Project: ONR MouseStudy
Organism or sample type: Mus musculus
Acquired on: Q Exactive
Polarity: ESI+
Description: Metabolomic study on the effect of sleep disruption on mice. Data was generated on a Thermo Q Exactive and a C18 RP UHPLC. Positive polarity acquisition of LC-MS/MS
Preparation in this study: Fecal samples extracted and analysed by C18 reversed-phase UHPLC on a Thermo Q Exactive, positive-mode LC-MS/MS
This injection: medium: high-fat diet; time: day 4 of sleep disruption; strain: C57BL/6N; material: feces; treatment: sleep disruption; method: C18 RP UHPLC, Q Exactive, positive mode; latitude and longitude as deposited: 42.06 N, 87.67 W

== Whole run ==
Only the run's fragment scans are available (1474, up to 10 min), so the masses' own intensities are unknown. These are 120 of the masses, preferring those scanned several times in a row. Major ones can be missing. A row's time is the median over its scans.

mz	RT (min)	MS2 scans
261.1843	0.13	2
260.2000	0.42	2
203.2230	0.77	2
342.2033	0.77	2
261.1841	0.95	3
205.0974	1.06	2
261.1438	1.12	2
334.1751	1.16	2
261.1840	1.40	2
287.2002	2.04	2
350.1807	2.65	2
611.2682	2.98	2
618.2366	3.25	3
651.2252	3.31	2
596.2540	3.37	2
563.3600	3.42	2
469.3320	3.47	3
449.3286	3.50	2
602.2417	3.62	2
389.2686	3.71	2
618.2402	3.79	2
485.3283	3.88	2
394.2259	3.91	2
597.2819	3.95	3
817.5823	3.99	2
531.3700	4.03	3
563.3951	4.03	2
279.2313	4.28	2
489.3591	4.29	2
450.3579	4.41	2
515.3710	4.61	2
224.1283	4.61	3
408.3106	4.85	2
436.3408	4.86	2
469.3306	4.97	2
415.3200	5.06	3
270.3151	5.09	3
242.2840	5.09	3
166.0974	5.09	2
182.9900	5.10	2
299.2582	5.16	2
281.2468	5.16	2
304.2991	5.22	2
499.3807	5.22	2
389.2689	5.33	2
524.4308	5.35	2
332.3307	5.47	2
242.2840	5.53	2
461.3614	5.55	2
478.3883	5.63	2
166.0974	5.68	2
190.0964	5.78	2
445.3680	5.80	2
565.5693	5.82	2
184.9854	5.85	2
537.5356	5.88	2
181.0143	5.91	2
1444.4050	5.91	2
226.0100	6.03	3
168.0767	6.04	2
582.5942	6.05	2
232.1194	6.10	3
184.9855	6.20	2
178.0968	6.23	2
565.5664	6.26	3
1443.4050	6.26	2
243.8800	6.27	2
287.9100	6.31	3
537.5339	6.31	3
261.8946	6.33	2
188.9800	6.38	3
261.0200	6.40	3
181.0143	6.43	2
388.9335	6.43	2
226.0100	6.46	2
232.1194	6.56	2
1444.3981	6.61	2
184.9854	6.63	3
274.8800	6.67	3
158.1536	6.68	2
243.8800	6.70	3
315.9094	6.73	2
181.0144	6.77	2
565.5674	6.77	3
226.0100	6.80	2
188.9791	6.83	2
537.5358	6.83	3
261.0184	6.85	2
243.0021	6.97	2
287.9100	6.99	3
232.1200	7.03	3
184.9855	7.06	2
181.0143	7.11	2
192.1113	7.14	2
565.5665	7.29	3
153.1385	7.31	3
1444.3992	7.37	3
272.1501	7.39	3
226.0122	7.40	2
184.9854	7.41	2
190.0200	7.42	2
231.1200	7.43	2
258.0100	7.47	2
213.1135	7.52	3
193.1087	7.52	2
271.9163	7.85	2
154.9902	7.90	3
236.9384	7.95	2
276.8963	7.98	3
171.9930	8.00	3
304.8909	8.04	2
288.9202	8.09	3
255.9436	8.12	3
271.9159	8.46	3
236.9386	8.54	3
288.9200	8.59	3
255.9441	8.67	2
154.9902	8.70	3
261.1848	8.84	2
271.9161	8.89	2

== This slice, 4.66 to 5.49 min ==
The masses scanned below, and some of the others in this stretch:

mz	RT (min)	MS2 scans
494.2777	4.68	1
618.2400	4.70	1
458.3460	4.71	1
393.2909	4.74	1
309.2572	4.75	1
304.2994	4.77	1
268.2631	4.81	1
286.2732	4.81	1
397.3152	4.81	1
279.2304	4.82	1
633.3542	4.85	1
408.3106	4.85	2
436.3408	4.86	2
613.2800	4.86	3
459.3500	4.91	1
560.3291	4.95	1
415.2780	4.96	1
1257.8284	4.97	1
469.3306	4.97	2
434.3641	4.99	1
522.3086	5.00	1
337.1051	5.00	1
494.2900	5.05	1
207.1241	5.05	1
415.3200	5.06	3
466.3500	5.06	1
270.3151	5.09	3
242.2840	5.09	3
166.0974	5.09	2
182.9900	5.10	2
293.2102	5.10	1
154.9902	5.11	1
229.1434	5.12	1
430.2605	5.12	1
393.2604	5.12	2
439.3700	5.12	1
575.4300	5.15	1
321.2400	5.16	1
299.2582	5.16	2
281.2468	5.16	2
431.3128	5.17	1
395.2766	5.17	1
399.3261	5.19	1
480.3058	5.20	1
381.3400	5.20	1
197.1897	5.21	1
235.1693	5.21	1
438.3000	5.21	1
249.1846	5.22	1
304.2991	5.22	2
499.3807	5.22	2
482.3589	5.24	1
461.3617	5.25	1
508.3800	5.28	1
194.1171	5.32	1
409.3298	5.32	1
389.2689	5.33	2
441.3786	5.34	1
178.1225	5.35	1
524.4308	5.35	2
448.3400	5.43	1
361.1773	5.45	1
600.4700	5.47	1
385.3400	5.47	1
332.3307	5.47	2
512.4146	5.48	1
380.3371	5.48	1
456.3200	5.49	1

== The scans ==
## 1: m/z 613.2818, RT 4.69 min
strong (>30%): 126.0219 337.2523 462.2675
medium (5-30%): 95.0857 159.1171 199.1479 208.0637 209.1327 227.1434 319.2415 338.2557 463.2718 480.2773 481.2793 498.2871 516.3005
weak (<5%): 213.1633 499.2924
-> Tentatively 3-Sulfocholyltaurine, CC(CCC(=O)NCCS(=O)(=O)O)C1CCC2C3C(O)CC4CC(OS(=O)(=O)O)CCC4(C)C3CC(O)C12C or a related isomer (C26H45NO10S2, [M+NH4]+). Likely class: Steroids and steroid derivatives.
Assigned peaks: 516.3005 = C26H46NO7S+ loss of H3NO3S; 481.2793 = C22H45N2O5S2+; 480.2773 = C22H42NO10+; 462.2675 = C22H40NO9+; 227.1434 = C16H19O+; 208.0637 = C7H14NO4S+; 199.1479 = C15H19+; 159.1171 = C12H15+; 126.0219 = C2H8NO3S+; 95.0857 = C7H11+
Ranked candidates for C26H45NO10S2 [M+NH4]+: 3-Sulfocholyltaurine, CC(CCC(=O)NCCS(=O)(=O)O)C1CCC2C3C(O)CC4CC(OS(=O)(=O)O)CCC4(C)C3CC(O)C12C, p=0.28; CC(CCC(=O)NCCS(=O)(=O)O)C1CCC2C3C(OS(=O)(=O)O)CC4CC(O)CCC4(C)C3CC(O)C12C, p=0.14; CC(CCC(=O)NCCS(=O)(=O)O)C1CCC2C3C(O)CC4CC(O)CCC4(C)C3CC(OS(=O)(=O)O)C12C (in silico), p=0.03; something else, p=0.55

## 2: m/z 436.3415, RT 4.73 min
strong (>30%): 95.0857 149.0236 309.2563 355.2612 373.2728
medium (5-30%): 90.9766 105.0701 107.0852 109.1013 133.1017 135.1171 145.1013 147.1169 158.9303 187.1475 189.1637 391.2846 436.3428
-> Ion C26H46NO4+, likely [M+NH4]+ of C26H42O4; structure open. Likely class: Steroids and steroid derivatives.
Assigned peaks: 436.3428 = C26H46NO4+ (precursor); 391.2846 = C24H39O4+ loss of C2H7N; 373.2728 = C24H37O3+; 355.2612 = C24H35O2+; 309.2563 = C23H33+; 189.1637 = C14H21+; 187.1475 = C14H19+; 149.0236 = C8H5O3+; 147.1169 = C11H15+; 145.1013 = C11H13+; 135.1171 = C10H15+; 133.1017 = C10H13+; 109.1013 = C8H13+; 107.0852 = C8H11+; 105.0701 = C8H9+; 95.0857 = C7H11+
Ranked candidates for C26H42O4 [M+NH4]+: CCOC(=O)CCC(C)C1CCC2C3CCC4CC(O)CCC4(C)C3CC(=O)C12C (in silico), p=0.13; COC(=O)CCC(C)C1CCC2C3CCC4CC(OC)CCC4(C)C3CC(=O)C12C, p=0.06; something else, p=0.81

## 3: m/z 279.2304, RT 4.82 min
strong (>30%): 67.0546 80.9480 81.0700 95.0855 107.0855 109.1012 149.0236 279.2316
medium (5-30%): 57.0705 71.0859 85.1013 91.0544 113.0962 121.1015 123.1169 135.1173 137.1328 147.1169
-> A weak lead: FA 18:2;O, C18H32O3, [M+H-H2O]+.
Assigned peaks: 279.2316 = C18H31O2+ (precursor); 147.1169 = C11H15+; 137.1328 = C10H17+; 135.1173 = C10H15+; 123.1169 = C9H15+; 121.1015 = C9H13+; 113.0962 = C7H13O+; 109.1012 = C8H13+; 107.0855 = C8H11+; 95.0855 = C7H11+; 91.0544 = C7H7+; 85.1013 = C6H13+; 81.0700 = C6H9+; 71.0859 = C5H11+; 67.0546 = C5H7+; 57.0705 = C4H9+

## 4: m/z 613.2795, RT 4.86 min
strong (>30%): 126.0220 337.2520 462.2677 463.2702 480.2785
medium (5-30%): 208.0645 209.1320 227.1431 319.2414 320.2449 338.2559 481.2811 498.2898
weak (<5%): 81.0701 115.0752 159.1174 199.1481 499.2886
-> Tentatively 3-Sulfocholyltaurine, CC(CCC(=O)NCCS(=O)(=O)O)C1CCC2C3C(O)CC4CC(OS(=O)(=O)O)CCC4(C)C3CC(O)C12C or a related isomer (C26H45NO10S2, [M+NH4]+).
Assigned peaks: 498.2898 = C23H48NO6S2+; 227.1431 = C16H19O+; 208.0645 = C7H14NO4S+; 199.1481 = C15H19+; 159.1174 = C12H15+; 126.0220 = C2H8NO3S+; 115.0752 = C6H11O2+; 81.0701 = C6H9+
Ranked candidates for C26H45NO10S2 [M+NH4]+: 3-Sulfocholyltaurine, CC(CCC(=O)NCCS(=O)(=O)O)C1CCC2C3C(O)CC4CC(OS(=O)(=O)O)CCC4(C)C3CC(O)C12C, p=0.28; CC(CCC(=O)NCCS(=O)(=O)O)C1CCC2C3C(OS(=O)(=O)O)CC4CC(O)CCC4(C)C3CC(O)C12C, p=0.14; CC(CCC(=O)NCCS(=O)(=O)O)C1CCC2C3C(O)CC4CC(O)CCC4(C)C3CC(OS(=O)(=O)O)C12C (in silico), p=0.03; something else, p=0.55

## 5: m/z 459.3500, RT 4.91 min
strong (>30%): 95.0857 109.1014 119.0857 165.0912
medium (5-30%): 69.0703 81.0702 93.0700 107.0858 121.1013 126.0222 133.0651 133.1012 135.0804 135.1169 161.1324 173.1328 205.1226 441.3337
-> Composition C29H47O4+; not identified further. Likely class: Prenol lipids. This scan alone may not settle the call.
Assigned peaks: 441.3337 = C29H45O3+ loss of H2O; 205.1226 = C13H17O2+; 173.1328 = C13H17+; 165.0912 = C10H13O2+; 161.1324 = C12H17+; 135.1169 = C10H15+; 135.0804 = C9H11O+; 133.1012 = C10H13+; 133.0651 = C9H9O+; 121.1013 = C9H13+; 119.0857 = C9H11+; 109.1014 = C8H13+; 107.0858 = C8H11+; 95.0857 = C7H11+; 93.0700 = C7H9+; 81.0702 = C6H9+; 69.0703 = C5H9+
Ranked candidates for C29H46O4 [M+H]+: CC(=CCCC(C)CCCC(C)CCCC1(C)CCc2c(C)c(O)c(C)c(C)c2O1)C(=O)O (in silico), p=0.08; Cc1c(C)c2c(c(C=O)c1O)CCC(C)(C(=O)CCC(C)CCCC(C)CCCC(C)C)O2, p=0.05; something else, p=0.87

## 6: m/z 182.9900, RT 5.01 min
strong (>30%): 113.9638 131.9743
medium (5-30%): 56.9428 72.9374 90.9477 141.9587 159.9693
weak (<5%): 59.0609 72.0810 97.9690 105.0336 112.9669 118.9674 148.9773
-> Likely inorganic or metal-containing ion.

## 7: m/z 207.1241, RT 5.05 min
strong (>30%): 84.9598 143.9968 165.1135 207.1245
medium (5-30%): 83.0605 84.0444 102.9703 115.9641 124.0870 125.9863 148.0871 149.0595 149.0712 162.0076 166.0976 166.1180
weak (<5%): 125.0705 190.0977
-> Composition C10H15N4O+; not identified further.
Assigned peaks: 207.1245 = C10H15N4O+ (precursor); 190.0977 = C10H12N3O+ loss of NH3; 166.0976 = C8H12N3O+ loss of C2H3N; 165.1135 = C8H13N4+ loss of C2H2O; 149.0712 = C8H9N2O+ loss of C2H6N2; 149.0595 = C7H7N3O+•; 148.0871 = C8H10N3+ loss of C2H5NO; 124.0870 = C6H10N3+ loss of C4H5NO; 84.0444 = C4H6NO+; 83.0605 = C4H7N2+

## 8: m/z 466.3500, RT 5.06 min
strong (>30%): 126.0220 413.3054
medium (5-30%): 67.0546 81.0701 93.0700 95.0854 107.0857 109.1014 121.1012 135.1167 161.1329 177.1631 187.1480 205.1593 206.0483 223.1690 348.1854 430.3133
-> Tentative composition C27H48NO5+. This scan alone may not settle the call.
Assigned peaks: 413.3054 = C27H41O3+ loss of 2 H2O + NH3; 223.1690 = C14H23O2+; 205.1593 = C14H21O+; 187.1480 = C14H19+; 177.1631 = C13H21+; 161.1329 = C12H17+; 135.1167 = C10H15+; 121.1012 = C9H13+; 109.1014 = C8H13+; 107.0857 = C8H11+; 95.0854 = C7H11+; 93.0700 = C7H9+; 81.0701 = C6H9+; 67.0546 = C5H7+
Ranked candidates for C27H44O5 [M+NH4]+: CC(=CCCC(C)C1CCC2C3C(O)CC4CC(O)CCC4(C)C3CC(O)C12C)C(=O)O, p=0.22; C=CCC1C(O)C2C(CC(O)C3(C)C(C(C)CCC(=O)O)CCC23)C2(C)CCC(O)CC12, p=0.05; something else, p=0.73

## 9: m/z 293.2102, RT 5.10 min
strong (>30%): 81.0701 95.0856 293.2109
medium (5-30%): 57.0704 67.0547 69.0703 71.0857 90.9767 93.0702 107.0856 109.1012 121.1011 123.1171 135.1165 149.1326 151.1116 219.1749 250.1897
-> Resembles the [M+H-H2O]+ spectrum of FA 18:2;O (m/z 279.2319); the precursor differs by +O -H2. 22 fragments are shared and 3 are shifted. Ion formula C18H29O3+. The link is tentative.
Assigned peaks: 293.2109 = C18H29O3+ (precursor); 151.1116 = C10H15O+; 149.1326 = C11H17+; 135.1165 = C10H15+; 123.1171 = C9H15+; 121.1011 = C9H13+; 109.1012 = C8H13+; 107.0856 = C8H11+; 95.0856 = C7H11+; 93.0702 = C7H9+; 81.0701 = C6H9+; 71.0857 = C5H11+; 69.0703 = C5H9+; 67.0547 = C5H7+; 57.0704 = C4H9+

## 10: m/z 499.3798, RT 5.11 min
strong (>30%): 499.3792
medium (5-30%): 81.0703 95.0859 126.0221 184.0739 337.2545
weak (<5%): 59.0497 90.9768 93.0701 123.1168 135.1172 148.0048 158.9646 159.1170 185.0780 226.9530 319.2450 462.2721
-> Fragments with one fitting formula: 159.1170 C12H15+, 135.1172 C10H15+, 123.1168 C9H15+, 95.0859 C7H11+, 93.0701 C7H9+, 81.0703 C6H9+, 59.0497 C3H7O+. No confident formula. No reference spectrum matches.

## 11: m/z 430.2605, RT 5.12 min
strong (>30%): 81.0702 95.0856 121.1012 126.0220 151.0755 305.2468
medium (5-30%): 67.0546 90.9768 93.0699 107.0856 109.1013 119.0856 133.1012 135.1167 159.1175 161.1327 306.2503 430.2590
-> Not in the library, but it fragments like FA 18:3 amide of taurine offset by +44.0262 = +C2H4O. (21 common, 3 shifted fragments) Likely C22H39NO5S, observed as [M+H]+. The formula is firmer than the structure.
Assigned peaks: 430.2590 = C22H40NO5S+ (precursor); 305.2468 = C20H33O2+; 159.1175 = C12H15+; 135.1167 = C10H15+; 133.1012 = C10H13+; 126.0220 = C2H8NO3S+; 121.1012 = C9H13+; 119.0856 = C9H11+; 109.1013 = C8H13+; 107.0856 = C8H11+; 95.0856 = C7H11+; 93.0699 = C7H9+; 81.0702 = C6H9+; 67.0546 = C5H7+

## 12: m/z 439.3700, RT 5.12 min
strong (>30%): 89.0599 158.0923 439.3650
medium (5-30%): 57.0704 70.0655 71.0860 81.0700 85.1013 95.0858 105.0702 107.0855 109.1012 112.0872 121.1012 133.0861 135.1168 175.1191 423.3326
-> Fragments with one fitting formula: 135.1168 C10H15+, 121.1012 C9H13+, 109.1012 C8H13+, 107.0855 C8H11+, 105.0702 C8H9+, 95.0858 C7H11+, 89.0599 C4H9O2+, 85.1013 C6H13+, 81.0700 C6H9+, 71.0860 C5H11+, 70.0655 C4H8N+, 57.0704 C4H9+. Commonly read as 89.0599 (polyethylene glycol unit), 70.0655 (proline immonium), though other structures fit. No confident formula. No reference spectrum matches.

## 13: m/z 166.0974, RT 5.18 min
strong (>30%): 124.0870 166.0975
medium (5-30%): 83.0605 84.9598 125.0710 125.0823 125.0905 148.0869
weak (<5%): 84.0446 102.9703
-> Ion C8H12N3O+, likely [M+H]+ of C8H11N3O; structure open.
Assigned peaks: 166.0975 = C8H12N3O+ (precursor); 148.0869 = C8H10N3+ loss of H2O; 125.0710 = C6H9N2O+ loss of C2H3N; 124.0870 = C6H10N3+ loss of C2H2O; 83.0605 = C4H7N2+ loss of C4H5NO
Ranked candidates for C8H11N3O [M+H]+: N-(2,4-diaminophenyl)acetamide, CC(=O)Nc1ccc(N)cc1N, p=0.08; CC(=O)Nc1cnc(C)nc1C (in silico), p=0.05; N-(2,5-dimethylpyrimidin-4-yl)acetamide, CC(=O)Nc1nc(C)ncc1C (in silico), p=0.03; something else, p=0.84

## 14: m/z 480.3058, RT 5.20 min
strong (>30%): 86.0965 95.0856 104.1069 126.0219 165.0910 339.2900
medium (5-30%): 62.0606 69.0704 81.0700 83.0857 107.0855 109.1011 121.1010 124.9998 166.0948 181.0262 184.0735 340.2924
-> Composition C23H47NO7P+; not identified further.
Assigned peaks: 339.2900 = C21H39O3+; 184.0735 = C5H15NO4P+; 181.0262 = C5H10O5P+; 165.0910 = C10H13O2+; 124.9998 = C2H6O4P+; 121.1010 = C9H13+; 109.1011 = C8H13+; 107.0855 = C8H11+; 104.1069 = C5H14NO+; 95.0856 = C7H11+; 86.0965 = C5H12N+; 83.0857 = C6H11+; 81.0700 = C6H9+; 69.0704 = C5H9+; 62.0606 = C2H8NO+

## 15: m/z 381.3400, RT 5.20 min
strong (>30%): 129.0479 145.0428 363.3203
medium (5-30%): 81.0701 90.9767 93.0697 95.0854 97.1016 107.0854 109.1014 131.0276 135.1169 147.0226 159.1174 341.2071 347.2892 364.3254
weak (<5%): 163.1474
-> Fragments with one fitting formula: 159.1174 C12H15+, 135.1169 C10H15+, 109.1014 C8H13+, 107.0854 C8H11+, 97.1016 C7H13+, 95.0854 C7H11+, 93.0697 C7H9+, 81.0701 C6H9+. No confident formula. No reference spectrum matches.

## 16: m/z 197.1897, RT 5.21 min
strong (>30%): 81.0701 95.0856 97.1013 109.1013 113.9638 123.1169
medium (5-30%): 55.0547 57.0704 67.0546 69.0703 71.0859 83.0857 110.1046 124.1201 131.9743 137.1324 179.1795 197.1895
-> Composition C13H25O+; not identified further.
Assigned peaks: 197.1895 = C13H25O+ (precursor); 179.1795 = C13H23+ loss of H2O; 137.1324 = C10H17+ loss of C3H8O; 123.1169 = C9H15+ loss of C4H10O; 109.1013 = C8H13+ loss of C5H12O; 97.1013 = C7H13+; 95.0856 = C7H11+; 83.0857 = C6H11+; 81.0701 = C6H9+; 71.0859 = C5H11+; 69.0703 = C5H9+; 67.0546 = C5H7+; 57.0704 = C4H9+; 55.0547 = C4H7+

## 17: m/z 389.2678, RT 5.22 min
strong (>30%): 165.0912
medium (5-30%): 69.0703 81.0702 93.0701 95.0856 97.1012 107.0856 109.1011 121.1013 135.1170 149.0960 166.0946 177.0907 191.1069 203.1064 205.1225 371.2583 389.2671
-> Composition C24H37O4+; not identified further.
Assigned peaks: 389.2671 = C24H37O4+ (precursor); 371.2583 = C24H35O3+ loss of H2O; 205.1225 = C13H17O2+; 203.1064 = C13H15O2+; 191.1069 = C12H15O2+; 177.0907 = C11H13O2+; 165.0912 = C10H13O2+; 149.0960 = C10H13O+; 135.1170 = C10H15+; 121.1013 = C9H13+; 109.1011 = C8H13+; 107.0856 = C8H11+; 97.1012 = C7H13+; 95.0856 = C7H11+; 93.0701 = C7H9+; 81.0702 = C6H9+; 69.0703 = C5H9+

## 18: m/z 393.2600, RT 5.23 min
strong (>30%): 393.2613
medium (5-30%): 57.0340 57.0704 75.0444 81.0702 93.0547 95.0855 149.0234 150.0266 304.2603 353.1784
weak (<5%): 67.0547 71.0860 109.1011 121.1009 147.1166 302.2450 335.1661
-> Composition C21H38NaO5+; not identified further. Another ion of the same compound would help confirm this.
Assigned peaks: 393.2613 = C21H38NaO5+ (precursor); 147.1166 = C11H15+; 121.1009 = C9H13+; 109.1011 = C8H13+; 95.0855 = C7H11+; 93.0547 = C3H9O3+; 81.0702 = C6H9+; 75.0444 = C3H7O2+; 71.0860 = C5H11+; 67.0547 = C5H7+; 57.0704 = C4H9+; 57.0340 = C3H5O+

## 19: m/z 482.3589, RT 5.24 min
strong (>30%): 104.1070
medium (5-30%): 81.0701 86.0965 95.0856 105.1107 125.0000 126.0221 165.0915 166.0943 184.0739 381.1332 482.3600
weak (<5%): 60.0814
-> [M+H]+ of C24H52NO6P. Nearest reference: LPC O-16:0; the fit is partial.
Assigned peaks: 482.3600 = C24H53NO6P+ (precursor); 184.0739 = C5H15NO4P+; 125.0000 = C2H6O4P+; 104.1070 = C5H14NO+; 86.0965 = C5H12N+; 60.0814 = C3H10N+

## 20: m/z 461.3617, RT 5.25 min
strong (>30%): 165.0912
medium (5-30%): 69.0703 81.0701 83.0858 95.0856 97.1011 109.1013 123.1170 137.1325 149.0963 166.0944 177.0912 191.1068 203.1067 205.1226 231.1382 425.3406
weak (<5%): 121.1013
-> Tentatively 13'-carboxy-alpha-tocopherol, Cc1c(C)c2c(c(C)c1O)CCC(C)(CCCC(C)CCCC(C)CCCC(C)C(=O)O)O2 or a related isomer (C29H48O4, [M+H]+).
Assigned peaks: 425.3406 = C29H45O2+ loss of 2 H2O; 231.1382 = C15H19O2+; 205.1226 = C13H17O2+; 203.1067 = C13H15O2+; 191.1068 = C12H15O2+; 177.0912 = C11H13O2+; 165.0912 = C10H13O2+; 149.0963 = C10H13O+; 137.1325 = C10H17+; 123.1170 = C9H15+; 121.1013 = C9H13+; 109.1013 = C8H13+; 97.1011 = C7H13+; 95.0856 = C7H11+; 83.0858 = C6H11+; 81.0701 = C6H9+; 69.0703 = C5H9+

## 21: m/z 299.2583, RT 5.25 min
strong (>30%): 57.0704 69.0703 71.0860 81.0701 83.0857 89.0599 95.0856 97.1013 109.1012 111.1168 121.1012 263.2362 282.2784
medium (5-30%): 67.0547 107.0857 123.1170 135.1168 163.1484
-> Composition C18H35O3+; not identified further.
Assigned peaks: 263.2362 = C18H31O+ loss of 2 H2O; 163.1484 = C12H19+; 135.1168 = C10H15+; 123.1170 = C9H15+; 121.1012 = C9H13+; 111.1168 = C8H15+; 109.1012 = C8H13+; 107.0857 = C8H11+; 97.1013 = C7H13+; 95.0856 = C7H11+; 83.0857 = C6H11+; 81.0701 = C6H9+; 71.0860 = C5H11+; 69.0703 = C5H9+; 67.0547 = C5H7+; 57.0704 = C4H9+

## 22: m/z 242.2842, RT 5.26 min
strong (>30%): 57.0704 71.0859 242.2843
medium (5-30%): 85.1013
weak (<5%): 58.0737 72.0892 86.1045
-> Composition C16H36N+; not identified further. Likely class: Organonitrogen compounds.
Assigned peaks: 242.2843 = C16H36N+ (precursor); 85.1013 = C6H13+; 71.0859 = C5H11+; 57.0704 = C4H9+

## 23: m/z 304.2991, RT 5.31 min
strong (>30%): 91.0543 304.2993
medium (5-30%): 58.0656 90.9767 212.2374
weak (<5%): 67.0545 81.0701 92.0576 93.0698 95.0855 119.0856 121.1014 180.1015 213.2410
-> Likely Benzododecinium, CCCCCCCCCCCC[N+](C)(C)Cc1ccccc1 or a close isomer (C21H38N, [M]+).
Assigned peaks: 304.2993 = C21H38N+ (precursor); 212.2374 = C14H30N+ loss of C7H8; 121.1014 = C9H13+; 119.0856 = C9H11+; 95.0855 = C7H11+; 93.0698 = C7H9+; 91.0543 = C7H7+; 81.0701 = C6H9+; 67.0545 = C5H7+; 58.0656 = C3H8N+

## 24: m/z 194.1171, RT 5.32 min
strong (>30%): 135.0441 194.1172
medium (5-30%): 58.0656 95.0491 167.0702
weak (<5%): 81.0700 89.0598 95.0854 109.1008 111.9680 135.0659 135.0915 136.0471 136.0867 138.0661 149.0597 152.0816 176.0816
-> Composition C11H16NO2+; not identified further.
Assigned peaks: 194.1172 = C11H16NO2+ (precursor); 149.0597 = C9H9O2+ loss of C2H7N; 135.0441 = C8H7O2+ loss of C3H9N; 109.1008 = C8H13+ loss of C3H3NO2; 95.0854 = C7H11+ loss of C4H5NO2; 95.0491 = C6H7O+ loss of C5H9NO; 81.0700 = C6H9+; 58.0656 = C3H8N+

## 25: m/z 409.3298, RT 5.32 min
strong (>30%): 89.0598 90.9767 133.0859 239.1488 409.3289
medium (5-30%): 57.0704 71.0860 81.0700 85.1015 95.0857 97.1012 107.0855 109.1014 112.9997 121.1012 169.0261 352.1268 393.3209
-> Tentative composition C25H45O4+. Another ion of the same compound would help confirm this.
Assigned peaks: 409.3289 = C25H45O4+ (precursor); 121.1012 = C9H13+; 109.1014 = C8H13+; 107.0855 = C8H11+; 97.1012 = C7H13+; 95.0857 = C7H11+; 85.1015 = C6H13+; 81.0700 = C6H9+; 71.0860 = C5H11+; 57.0704 = C4H9+

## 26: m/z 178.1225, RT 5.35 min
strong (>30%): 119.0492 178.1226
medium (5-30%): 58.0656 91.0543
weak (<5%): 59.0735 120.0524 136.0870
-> Composition C11H16NO+; not identified further. Likely class: Benzene and substituted derivatives.
Assigned peaks: 178.1226 = C11H16NO+ (precursor); 119.0492 = C8H7O+ loss of C3H9N; 91.0543 = C7H7+ loss of C4H9NO; 58.0656 = C3H8N+
Ranked candidates for C11H16NO [M]+: (3-formylphenyl)methyl-trimethylazanium, C[N+](C)(C)Cc1cccc(C=O)c1, p=0.34; (2-formylphenyl)methyl-trimethylazanium, C[N+](C)(C)Cc1ccccc1C=O, p=0.27; trimethyl(phenacyl)azanium, C[N+](C)(C)CC(=O)c1ccccc1, p=0.16; (4-formylphenyl)methyl-trimethylazanium, C[N+](C)(C)Cc1ccc(C=O)cc1, p=0.04; something else, p=0.19

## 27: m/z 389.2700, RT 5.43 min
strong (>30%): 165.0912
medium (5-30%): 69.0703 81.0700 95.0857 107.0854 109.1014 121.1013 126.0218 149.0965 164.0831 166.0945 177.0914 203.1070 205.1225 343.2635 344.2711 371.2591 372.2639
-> Ion C24H37O4+, likely [M+H]+ of C24H36O4; structure open.
Assigned peaks: 371.2591 = C24H35O3+ loss of H2O; 343.2635 = C23H35O2+ loss of CH2O2; 205.1225 = C13H17O2+; 203.1070 = C13H15O2+; 177.0914 = C11H13O2+; 165.0912 = C10H13O2+; 164.0831 = C10H12O2+•; 149.0965 = C10H13O+; 121.1013 = C9H13+; 109.1014 = C8H13+; 107.0854 = C8H11+; 95.0857 = C7H11+; 81.0700 = C6H9+; 69.0703 = C5H9+
Ranked candidates for C24H36O4 [M+H]+: CC(=CCCC(C)CCCC1(C)CCc2c(C)c(O)c(C)c(C)c2O1)C(=O)O (in silico), p=0.12; something else, p=0.88

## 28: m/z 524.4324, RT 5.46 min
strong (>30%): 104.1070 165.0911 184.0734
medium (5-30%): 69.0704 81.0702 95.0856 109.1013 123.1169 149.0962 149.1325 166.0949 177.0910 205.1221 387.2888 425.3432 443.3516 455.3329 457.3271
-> Fragments with one fitting formula: 149.1325 C11H17+, 123.1169 C9H15+, 109.1013 C8H13+, 104.1070 C5H14NO+, 95.0856 C7H11+, 81.0702 C6H9+, 69.0704 C5H9+. Commonly read as 104.1070 (choline), though other structures fit. No confident formula. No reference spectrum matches.

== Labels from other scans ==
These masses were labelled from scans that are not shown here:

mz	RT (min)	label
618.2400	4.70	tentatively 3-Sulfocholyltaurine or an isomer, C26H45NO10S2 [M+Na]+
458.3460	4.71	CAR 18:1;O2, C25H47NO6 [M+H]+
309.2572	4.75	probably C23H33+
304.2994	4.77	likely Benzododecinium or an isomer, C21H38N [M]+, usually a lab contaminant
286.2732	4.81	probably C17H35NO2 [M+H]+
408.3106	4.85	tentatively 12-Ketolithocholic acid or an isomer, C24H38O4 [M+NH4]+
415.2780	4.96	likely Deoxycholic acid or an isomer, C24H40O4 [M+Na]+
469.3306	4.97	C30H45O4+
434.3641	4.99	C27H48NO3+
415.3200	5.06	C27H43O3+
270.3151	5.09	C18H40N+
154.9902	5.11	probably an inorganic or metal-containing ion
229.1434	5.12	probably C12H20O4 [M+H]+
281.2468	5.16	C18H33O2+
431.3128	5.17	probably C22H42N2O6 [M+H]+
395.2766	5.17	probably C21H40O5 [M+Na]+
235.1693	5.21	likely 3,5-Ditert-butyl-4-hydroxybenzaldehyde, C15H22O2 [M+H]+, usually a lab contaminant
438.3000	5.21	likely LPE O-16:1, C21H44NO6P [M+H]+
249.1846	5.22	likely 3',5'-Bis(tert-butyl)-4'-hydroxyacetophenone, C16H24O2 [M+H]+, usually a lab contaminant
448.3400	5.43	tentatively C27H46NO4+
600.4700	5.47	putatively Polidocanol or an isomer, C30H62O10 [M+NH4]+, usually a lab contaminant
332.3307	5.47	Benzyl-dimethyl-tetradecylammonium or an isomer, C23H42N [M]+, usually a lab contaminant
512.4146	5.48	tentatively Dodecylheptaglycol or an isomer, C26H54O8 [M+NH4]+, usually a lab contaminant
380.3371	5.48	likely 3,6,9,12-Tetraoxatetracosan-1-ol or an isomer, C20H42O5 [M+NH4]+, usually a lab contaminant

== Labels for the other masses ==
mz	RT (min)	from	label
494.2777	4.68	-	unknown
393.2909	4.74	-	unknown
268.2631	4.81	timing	probably [M+H-H2O]+ of the molecule that gives 286.2732 (C17H35NO2)
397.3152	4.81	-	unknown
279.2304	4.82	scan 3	tentatively FA 18:2;O, C18H32O3 [M+H-H2O]+
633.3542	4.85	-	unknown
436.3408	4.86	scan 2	probably C26H42O4 [M+NH4]+
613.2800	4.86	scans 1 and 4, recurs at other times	tentatively 3-Sulfocholyltaurine or an isomer, C26H45NO10S2 [M+NH4]+ (perhaps background, or a peak's tail)
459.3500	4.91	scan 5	probably C29H47O4+
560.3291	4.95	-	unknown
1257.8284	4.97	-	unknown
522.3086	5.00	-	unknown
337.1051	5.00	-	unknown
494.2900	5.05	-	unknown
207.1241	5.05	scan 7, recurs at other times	C10H15N4O+ (perhaps background, or a peak's tail)
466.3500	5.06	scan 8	tentatively C27H48NO5+
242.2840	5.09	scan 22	C16H36N+
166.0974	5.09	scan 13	probably C8H11N3O [M+H]+
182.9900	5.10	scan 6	probably an inorganic or metal-containing ion
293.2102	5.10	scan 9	C18H29O3+
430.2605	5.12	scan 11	probably C22H39NO5S [M+H]+
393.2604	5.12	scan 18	probably C21H38NaO5+
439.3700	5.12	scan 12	unknown
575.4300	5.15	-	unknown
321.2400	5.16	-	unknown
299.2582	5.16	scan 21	C18H35O3+
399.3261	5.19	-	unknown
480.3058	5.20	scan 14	C23H47NO7P+
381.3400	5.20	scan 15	unknown
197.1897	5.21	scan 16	C13H25O+
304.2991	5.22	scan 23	likely Benzododecinium or an isomer, C21H38N [M]+, usually a lab contaminant
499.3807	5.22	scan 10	unknown
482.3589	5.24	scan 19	tentatively LPC O-16:0 or an isomer, C24H52NO6P [M+H]+
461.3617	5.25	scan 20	tentatively 13'-carboxy-alpha-tocopherol or an isomer, C29H48O4 [M+H]+
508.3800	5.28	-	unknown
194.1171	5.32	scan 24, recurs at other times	C11H16NO2+ (perhaps background, or a peak's tail)
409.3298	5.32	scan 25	tentatively C25H45O4+
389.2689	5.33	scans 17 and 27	probably C24H36O4 [M+H]+
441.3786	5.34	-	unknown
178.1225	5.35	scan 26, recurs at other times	C11H16NO+ (perhaps background, or a peak's tail)
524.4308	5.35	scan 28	unknown
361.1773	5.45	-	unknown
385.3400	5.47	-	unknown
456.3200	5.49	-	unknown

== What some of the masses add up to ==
- At 4.81 min, 2 masses probably come from one molecule, C17H35NO2: 286.2732 [M+H]+ and 268.2631 [M+H-H2O]+.